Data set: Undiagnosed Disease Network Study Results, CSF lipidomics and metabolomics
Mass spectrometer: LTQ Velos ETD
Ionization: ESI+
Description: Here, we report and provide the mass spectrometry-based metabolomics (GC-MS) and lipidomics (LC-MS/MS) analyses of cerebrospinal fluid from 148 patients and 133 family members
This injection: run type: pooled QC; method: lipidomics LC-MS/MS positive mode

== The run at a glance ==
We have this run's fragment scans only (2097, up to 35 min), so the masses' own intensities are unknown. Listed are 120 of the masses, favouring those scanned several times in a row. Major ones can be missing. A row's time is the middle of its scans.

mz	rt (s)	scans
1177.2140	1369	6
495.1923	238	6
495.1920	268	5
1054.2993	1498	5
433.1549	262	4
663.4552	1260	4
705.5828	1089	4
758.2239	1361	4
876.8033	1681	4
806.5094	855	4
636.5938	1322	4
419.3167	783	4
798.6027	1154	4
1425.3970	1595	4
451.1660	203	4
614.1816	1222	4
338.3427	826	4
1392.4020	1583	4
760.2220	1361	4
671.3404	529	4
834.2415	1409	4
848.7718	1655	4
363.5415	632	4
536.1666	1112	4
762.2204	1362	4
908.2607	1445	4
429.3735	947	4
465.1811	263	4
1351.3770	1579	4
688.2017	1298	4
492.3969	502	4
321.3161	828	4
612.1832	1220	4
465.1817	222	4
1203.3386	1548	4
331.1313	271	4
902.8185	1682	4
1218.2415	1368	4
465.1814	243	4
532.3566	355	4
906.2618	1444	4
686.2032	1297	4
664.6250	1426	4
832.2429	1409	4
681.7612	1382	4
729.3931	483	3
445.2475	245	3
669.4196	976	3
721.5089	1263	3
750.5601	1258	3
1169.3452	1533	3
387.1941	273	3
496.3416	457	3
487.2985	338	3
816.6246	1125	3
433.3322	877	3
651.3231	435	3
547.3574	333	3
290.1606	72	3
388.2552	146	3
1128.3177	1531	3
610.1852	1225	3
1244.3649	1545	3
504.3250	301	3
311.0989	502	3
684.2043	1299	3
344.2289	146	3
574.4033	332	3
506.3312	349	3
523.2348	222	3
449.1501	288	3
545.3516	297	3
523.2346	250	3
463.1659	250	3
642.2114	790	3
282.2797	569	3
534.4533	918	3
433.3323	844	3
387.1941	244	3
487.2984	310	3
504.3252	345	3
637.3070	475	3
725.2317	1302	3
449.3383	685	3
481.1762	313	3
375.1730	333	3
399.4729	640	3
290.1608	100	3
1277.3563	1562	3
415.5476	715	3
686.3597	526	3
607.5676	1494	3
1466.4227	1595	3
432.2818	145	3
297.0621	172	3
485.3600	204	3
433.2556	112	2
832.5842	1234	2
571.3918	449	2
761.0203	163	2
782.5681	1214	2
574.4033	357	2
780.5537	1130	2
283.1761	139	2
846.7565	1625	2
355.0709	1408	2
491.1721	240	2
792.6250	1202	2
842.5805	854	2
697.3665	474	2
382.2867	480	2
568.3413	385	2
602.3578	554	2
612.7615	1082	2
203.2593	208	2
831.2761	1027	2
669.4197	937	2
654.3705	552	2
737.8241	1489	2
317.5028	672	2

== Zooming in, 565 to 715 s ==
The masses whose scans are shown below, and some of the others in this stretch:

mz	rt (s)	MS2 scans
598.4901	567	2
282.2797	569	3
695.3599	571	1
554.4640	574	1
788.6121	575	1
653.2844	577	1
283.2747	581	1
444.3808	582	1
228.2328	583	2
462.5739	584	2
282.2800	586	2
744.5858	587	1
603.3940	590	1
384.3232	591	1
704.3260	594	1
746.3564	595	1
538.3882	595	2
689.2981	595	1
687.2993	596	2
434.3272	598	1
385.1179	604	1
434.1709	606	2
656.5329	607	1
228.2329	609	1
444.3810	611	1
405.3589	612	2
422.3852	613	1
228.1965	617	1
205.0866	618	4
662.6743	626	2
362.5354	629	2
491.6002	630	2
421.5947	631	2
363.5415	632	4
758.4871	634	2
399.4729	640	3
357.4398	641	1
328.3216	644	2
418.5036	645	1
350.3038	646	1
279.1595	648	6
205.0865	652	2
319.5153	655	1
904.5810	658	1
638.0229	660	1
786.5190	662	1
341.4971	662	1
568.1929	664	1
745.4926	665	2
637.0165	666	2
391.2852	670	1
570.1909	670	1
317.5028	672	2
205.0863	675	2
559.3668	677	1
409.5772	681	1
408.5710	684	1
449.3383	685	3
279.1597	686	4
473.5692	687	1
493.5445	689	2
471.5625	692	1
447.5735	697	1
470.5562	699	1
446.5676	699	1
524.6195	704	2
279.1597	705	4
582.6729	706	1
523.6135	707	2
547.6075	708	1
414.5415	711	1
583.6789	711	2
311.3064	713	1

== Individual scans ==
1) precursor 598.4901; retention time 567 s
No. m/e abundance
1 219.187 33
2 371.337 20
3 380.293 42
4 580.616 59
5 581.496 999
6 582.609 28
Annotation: The ion is C31H68NO9+. A better scan would help confirm this. Much of the strong signal is not assigned to this ion.

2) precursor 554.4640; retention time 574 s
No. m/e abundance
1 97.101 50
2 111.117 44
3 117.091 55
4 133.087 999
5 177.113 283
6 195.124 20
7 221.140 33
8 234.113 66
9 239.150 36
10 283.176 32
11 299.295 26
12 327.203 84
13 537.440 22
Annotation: Tentatively CCCCCCCCCCCCCCCOCCOCCOCCOCCOCCOCCOCCO or a related isomer (C29H60O8, [M+NH4]+). Class: Organooxygen compounds.
Peak formulas, by exact mass: 97.101: C7H13+ | 111.117: C8H15+ | 117.091: C6H13O2+ | 327.203: C14H31O8+

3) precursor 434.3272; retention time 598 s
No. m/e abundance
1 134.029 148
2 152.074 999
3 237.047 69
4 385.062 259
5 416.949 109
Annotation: Tentative composition C26H44NO4+. Much of the strong signal is not assigned to this ion.

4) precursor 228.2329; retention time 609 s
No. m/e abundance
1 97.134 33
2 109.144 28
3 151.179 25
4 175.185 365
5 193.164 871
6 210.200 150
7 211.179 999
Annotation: Tentative composition C14H30NO+. A better scan would help confirm this. Much of the strong signal is not assigned to this ion.

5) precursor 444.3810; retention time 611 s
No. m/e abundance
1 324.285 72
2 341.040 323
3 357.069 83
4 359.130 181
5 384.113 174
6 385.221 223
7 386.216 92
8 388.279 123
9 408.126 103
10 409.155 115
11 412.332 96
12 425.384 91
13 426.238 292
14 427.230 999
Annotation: Reads as siloxane background ion. A better scan would help confirm this.

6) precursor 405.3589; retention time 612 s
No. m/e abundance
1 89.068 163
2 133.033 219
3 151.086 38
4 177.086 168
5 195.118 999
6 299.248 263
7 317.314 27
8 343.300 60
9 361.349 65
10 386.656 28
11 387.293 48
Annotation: The ion is C23H49O5+. A better scan would help confirm this.

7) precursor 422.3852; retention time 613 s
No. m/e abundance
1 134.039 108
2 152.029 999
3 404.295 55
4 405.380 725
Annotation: Tentative composition C23H52NO5+. This ion alone may not settle the call. Much of the strong signal is not assigned to this ion.

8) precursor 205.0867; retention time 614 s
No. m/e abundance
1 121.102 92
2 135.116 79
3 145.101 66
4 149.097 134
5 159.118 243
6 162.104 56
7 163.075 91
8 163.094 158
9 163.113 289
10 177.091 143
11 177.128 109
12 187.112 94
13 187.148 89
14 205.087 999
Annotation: Tentative composition C12H13O3+. A better scan would help confirm this.

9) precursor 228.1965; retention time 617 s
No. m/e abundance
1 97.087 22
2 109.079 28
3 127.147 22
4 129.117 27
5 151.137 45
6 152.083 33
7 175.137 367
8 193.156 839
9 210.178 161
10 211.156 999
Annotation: The ion is C13H26NO2+. A better scan would help confirm this.

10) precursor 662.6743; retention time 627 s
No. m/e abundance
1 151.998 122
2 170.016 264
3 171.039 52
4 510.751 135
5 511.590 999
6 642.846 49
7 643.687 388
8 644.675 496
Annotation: Reads as inorganic or metal-containing ion.

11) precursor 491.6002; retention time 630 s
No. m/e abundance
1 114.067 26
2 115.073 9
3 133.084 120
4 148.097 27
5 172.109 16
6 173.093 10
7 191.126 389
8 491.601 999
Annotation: By mass alone: 148.097 C6H14NO3+, 114.067 C4H8N3O+. No confident formula. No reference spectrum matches.

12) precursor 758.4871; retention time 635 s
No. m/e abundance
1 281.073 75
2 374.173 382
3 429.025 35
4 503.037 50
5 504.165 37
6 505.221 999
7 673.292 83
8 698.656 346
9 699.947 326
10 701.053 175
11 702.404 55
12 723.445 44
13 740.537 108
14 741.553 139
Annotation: Tentative composition C44H64N5O6+. This ion alone may not settle the call.
Peak formulas, by exact mass: 374.173: C19H24N3O5+ | 505.221: C28H31N3O6+•

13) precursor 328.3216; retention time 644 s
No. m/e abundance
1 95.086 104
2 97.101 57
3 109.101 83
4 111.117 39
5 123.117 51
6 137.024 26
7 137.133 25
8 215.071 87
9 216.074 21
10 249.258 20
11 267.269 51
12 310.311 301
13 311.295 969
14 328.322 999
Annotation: Likely NAE 18:0, CCCCCCCCCCCCCCCCCC(=O)NCCO or a close isomer (C20H41NO2, [M+H]+). Class: Organonitrogen compounds.
Peak formulas, by exact mass: 95.086: C7H11+ | 97.101: C7H13+ | 109.101: C8H13+ | 111.117: C8H15+ | 123.117: C9H15+ | 267.269: C18H35O+ | 310.311: C20H40NO+ | 311.295: C20H39O2+ | 328.322: precursor

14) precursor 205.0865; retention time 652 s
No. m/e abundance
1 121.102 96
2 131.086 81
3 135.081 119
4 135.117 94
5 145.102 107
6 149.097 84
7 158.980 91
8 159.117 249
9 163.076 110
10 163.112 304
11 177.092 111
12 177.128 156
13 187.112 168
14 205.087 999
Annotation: Tentative composition C12H13O3+. A better scan would help confirm this.

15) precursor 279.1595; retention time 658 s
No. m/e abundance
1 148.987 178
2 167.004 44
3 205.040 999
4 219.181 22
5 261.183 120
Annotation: Tentative composition C16H23O4+. A better scan would help confirm this. Much of the strong signal is not assigned to this ion.

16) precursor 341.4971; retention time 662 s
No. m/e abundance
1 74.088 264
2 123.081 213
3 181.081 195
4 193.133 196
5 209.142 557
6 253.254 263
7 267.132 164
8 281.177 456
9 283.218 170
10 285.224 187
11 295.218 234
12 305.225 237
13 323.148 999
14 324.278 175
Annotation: By mass alone: 123.081 C8H11O+. No confident formula. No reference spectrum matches.

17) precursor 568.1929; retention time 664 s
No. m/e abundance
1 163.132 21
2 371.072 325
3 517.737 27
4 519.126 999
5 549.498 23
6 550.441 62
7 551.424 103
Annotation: Reads as siloxane background ion. A better scan would help confirm this.

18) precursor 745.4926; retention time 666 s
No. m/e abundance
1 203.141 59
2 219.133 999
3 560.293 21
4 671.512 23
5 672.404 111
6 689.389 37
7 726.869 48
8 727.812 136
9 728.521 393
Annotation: Tentative composition C44H65N4O6+. This ion alone may not settle the call.

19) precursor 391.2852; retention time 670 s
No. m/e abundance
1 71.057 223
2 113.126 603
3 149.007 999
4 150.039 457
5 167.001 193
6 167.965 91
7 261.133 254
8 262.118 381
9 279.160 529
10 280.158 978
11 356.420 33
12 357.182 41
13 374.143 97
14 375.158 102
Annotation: Tentative composition C24H39O4+. Much of the strong signal is not assigned to this ion.

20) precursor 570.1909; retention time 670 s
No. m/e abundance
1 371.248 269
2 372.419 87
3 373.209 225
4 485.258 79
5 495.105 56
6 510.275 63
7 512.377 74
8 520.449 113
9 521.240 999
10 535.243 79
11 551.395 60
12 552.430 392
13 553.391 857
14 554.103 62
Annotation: Tentative composition C28H32N3O8S+. Much of the strong signal is not assigned to this ion.

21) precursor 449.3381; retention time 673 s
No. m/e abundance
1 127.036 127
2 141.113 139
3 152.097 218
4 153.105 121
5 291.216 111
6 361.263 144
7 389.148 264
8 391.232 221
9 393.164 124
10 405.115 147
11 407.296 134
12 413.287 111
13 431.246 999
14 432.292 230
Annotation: Tentative composition C26H45N2O4+. A better scan would help confirm this.

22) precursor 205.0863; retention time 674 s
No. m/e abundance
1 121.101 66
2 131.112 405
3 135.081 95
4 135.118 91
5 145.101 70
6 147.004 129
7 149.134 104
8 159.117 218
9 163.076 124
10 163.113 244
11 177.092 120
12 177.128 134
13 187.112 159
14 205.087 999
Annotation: Tentative composition C12H13O3+. A better scan would help confirm this.

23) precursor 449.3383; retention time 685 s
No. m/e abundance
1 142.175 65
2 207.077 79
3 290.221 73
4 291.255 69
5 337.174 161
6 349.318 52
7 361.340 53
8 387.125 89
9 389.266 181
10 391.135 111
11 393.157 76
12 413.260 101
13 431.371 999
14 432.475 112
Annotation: Tentative composition C26H45N2O4+. A better scan would help confirm this.

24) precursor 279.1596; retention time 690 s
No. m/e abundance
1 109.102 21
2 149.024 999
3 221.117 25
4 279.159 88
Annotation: Tentatively Dibutyl phthalate, CCCCOC(=O)c1ccccc1C(=O)OCCCC or a related isomer (C16H22O4, [M+H]+). Class: Benzene and substituted derivatives.
Peak formulas, by exact mass: 149.024: C8H5O3+ | 279.159: precursor

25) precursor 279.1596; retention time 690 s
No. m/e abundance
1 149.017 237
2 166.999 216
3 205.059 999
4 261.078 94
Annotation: The ion is C16H23O4+. A better scan would help confirm this. Much of the strong signal is not assigned to this ion.

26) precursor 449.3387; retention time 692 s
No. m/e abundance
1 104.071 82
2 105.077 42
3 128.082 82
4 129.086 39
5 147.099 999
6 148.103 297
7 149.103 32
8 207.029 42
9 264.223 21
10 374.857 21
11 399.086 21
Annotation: Tentative composition C26H45N2O4+. A better scan would help confirm this. Much of the strong signal is not assigned to this ion.

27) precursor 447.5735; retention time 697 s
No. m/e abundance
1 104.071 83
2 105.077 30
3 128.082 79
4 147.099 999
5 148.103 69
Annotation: By mass alone: 128.082 C5H10N3O+, 104.071 C4H10NO2+. No confident formula. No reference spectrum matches.

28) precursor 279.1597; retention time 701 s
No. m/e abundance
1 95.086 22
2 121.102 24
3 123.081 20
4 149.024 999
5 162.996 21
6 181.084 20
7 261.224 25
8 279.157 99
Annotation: Tentatively Dibutyl phthalate, CCCCOC(=O)c1ccccc1C(=O)OCCCC or a related isomer (C16H22O4, [M+H]+). Class: Benzene and substituted derivatives.
Peak formulas, by exact mass: 149.024: C8H5O3+ | 279.157: precursor

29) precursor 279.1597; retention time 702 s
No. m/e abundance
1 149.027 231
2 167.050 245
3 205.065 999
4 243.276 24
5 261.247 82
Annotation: Tentative composition C16H23O4+. Much of the strong signal is not assigned to this ion.

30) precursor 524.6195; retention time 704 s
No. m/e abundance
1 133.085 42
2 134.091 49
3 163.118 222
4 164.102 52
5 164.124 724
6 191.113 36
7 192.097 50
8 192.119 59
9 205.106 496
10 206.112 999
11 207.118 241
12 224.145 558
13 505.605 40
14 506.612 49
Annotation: Reads as inorganic or metal-containing ion. A better scan would help confirm this.

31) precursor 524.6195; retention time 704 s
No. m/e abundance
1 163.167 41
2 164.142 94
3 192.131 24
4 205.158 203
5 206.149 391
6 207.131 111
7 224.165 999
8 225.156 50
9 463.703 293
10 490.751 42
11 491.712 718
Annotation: Reads as inorganic or metal-containing ion. A better scan would help confirm this.

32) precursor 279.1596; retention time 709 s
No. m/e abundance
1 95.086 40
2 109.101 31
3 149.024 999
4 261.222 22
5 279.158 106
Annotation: Tentatively Dibutyl phthalate, CCCCOC(=O)c1ccccc1C(=O)OCCCC or a related isomer (C16H22O4, [M+H]+). Class: Benzene and substituted derivatives.
Peak formulas, by exact mass: 149.024: C8H5O3+ | 279.158: precursor

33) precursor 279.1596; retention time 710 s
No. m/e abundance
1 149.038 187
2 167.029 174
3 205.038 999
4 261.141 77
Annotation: Tentative composition C16H23O4+. Much of the strong signal is not assigned to this ion.

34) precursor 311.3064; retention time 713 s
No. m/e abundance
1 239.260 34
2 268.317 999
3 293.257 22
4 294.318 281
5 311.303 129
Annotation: The ion is C19H39N2O+. A better scan would help confirm this. Much of the strong signal is not assigned to this ion.

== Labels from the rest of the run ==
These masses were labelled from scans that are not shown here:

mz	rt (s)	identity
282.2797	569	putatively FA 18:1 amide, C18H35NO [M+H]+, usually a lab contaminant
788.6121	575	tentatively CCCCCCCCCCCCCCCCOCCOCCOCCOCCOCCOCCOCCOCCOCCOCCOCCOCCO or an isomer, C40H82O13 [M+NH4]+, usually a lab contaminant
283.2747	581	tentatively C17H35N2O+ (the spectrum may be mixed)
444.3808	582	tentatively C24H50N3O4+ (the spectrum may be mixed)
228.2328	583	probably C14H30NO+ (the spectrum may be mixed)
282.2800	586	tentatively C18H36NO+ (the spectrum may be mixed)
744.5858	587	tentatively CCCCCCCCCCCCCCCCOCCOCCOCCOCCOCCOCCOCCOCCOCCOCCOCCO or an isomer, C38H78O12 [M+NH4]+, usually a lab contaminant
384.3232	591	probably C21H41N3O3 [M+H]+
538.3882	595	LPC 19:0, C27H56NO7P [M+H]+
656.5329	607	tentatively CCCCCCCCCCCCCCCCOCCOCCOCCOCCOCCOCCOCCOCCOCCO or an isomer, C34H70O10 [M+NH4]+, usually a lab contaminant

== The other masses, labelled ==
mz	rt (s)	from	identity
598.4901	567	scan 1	probably C31H68NO9+ (the spectrum may be mixed)
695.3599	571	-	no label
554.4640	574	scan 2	tentatively CCCCCCCCCCCCCCCOCCOCCOCCOCCOCCOCCOCCO or an isomer, C29H60O8 [M+NH4]+, usually a lab contaminant
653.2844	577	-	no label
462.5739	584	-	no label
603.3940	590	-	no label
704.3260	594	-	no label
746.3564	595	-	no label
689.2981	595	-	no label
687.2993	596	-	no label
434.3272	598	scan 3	tentatively C26H44NO4+ (the spectrum may be mixed)
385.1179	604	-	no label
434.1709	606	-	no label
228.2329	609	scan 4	tentatively C14H30NO+ (the spectrum may be mixed)
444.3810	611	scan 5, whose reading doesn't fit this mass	no label
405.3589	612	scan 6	probably C23H49O5+
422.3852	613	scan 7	tentatively C23H52NO5+ (the spectrum may be mixed)
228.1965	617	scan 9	probably C13H26NO2+
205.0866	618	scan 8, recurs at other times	tentatively C12H13O3+ (perhaps background, or a peak's tail)
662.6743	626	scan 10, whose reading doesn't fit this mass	no label
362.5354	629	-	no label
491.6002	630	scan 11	no label
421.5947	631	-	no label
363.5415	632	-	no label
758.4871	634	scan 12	tentatively C44H64N5O6+
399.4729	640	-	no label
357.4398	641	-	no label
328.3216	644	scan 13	likely NAE 18:0 or an isomer, C20H41NO2 [M+H]+
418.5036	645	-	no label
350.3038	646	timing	probably [M+Na]+ of the molecule that gives 328.3216 (likely NAE 18:0 or an isomer)
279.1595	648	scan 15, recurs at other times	tentatively C16H23O4+ (the spectrum may be mixed) (perhaps background, or a peak's tail)
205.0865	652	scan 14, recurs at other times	tentatively C12H13O3+ (perhaps background, or a peak's tail)
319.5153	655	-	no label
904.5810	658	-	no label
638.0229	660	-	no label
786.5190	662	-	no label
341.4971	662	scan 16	no label
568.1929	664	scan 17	probably a siloxane background ion
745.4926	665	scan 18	tentatively C44H65N4O6+
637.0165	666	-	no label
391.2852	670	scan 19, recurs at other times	tentatively C24H39O4+ (the spectrum may be mixed) (perhaps background, or a peak's tail)
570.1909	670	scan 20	tentatively C28H32N3O8S+ (the spectrum may be mixed)
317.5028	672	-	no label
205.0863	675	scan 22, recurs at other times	tentatively C12H13O3+ (perhaps background, or a peak's tail)
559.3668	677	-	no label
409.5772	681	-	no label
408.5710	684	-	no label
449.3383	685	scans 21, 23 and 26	tentatively C26H45N2O4+
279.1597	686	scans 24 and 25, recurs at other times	tentatively Dibutyl phthalate or an isomer, C16H22O4 [M+H]+, usually a lab contaminant (perhaps background, or a peak's tail)
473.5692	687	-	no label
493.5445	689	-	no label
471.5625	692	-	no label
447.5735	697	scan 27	no label
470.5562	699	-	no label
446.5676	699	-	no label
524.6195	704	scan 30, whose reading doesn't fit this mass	no label
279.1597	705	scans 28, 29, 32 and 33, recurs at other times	tentatively Dibutyl phthalate or an isomer, C16H22O4 [M+H]+, usually a lab contaminant (perhaps background, or a peak's tail)
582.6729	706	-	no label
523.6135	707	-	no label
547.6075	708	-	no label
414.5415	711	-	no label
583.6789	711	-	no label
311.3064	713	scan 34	probably C19H39N2O+ (the spectrum may be mixed)

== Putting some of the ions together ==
- At 644 s, 2 masses probably come from one molecule, likely NAE 18:0 or an isomer (C20H41NO2): 328.3216 [M+H]+ and 350.3038 [M+Na]+.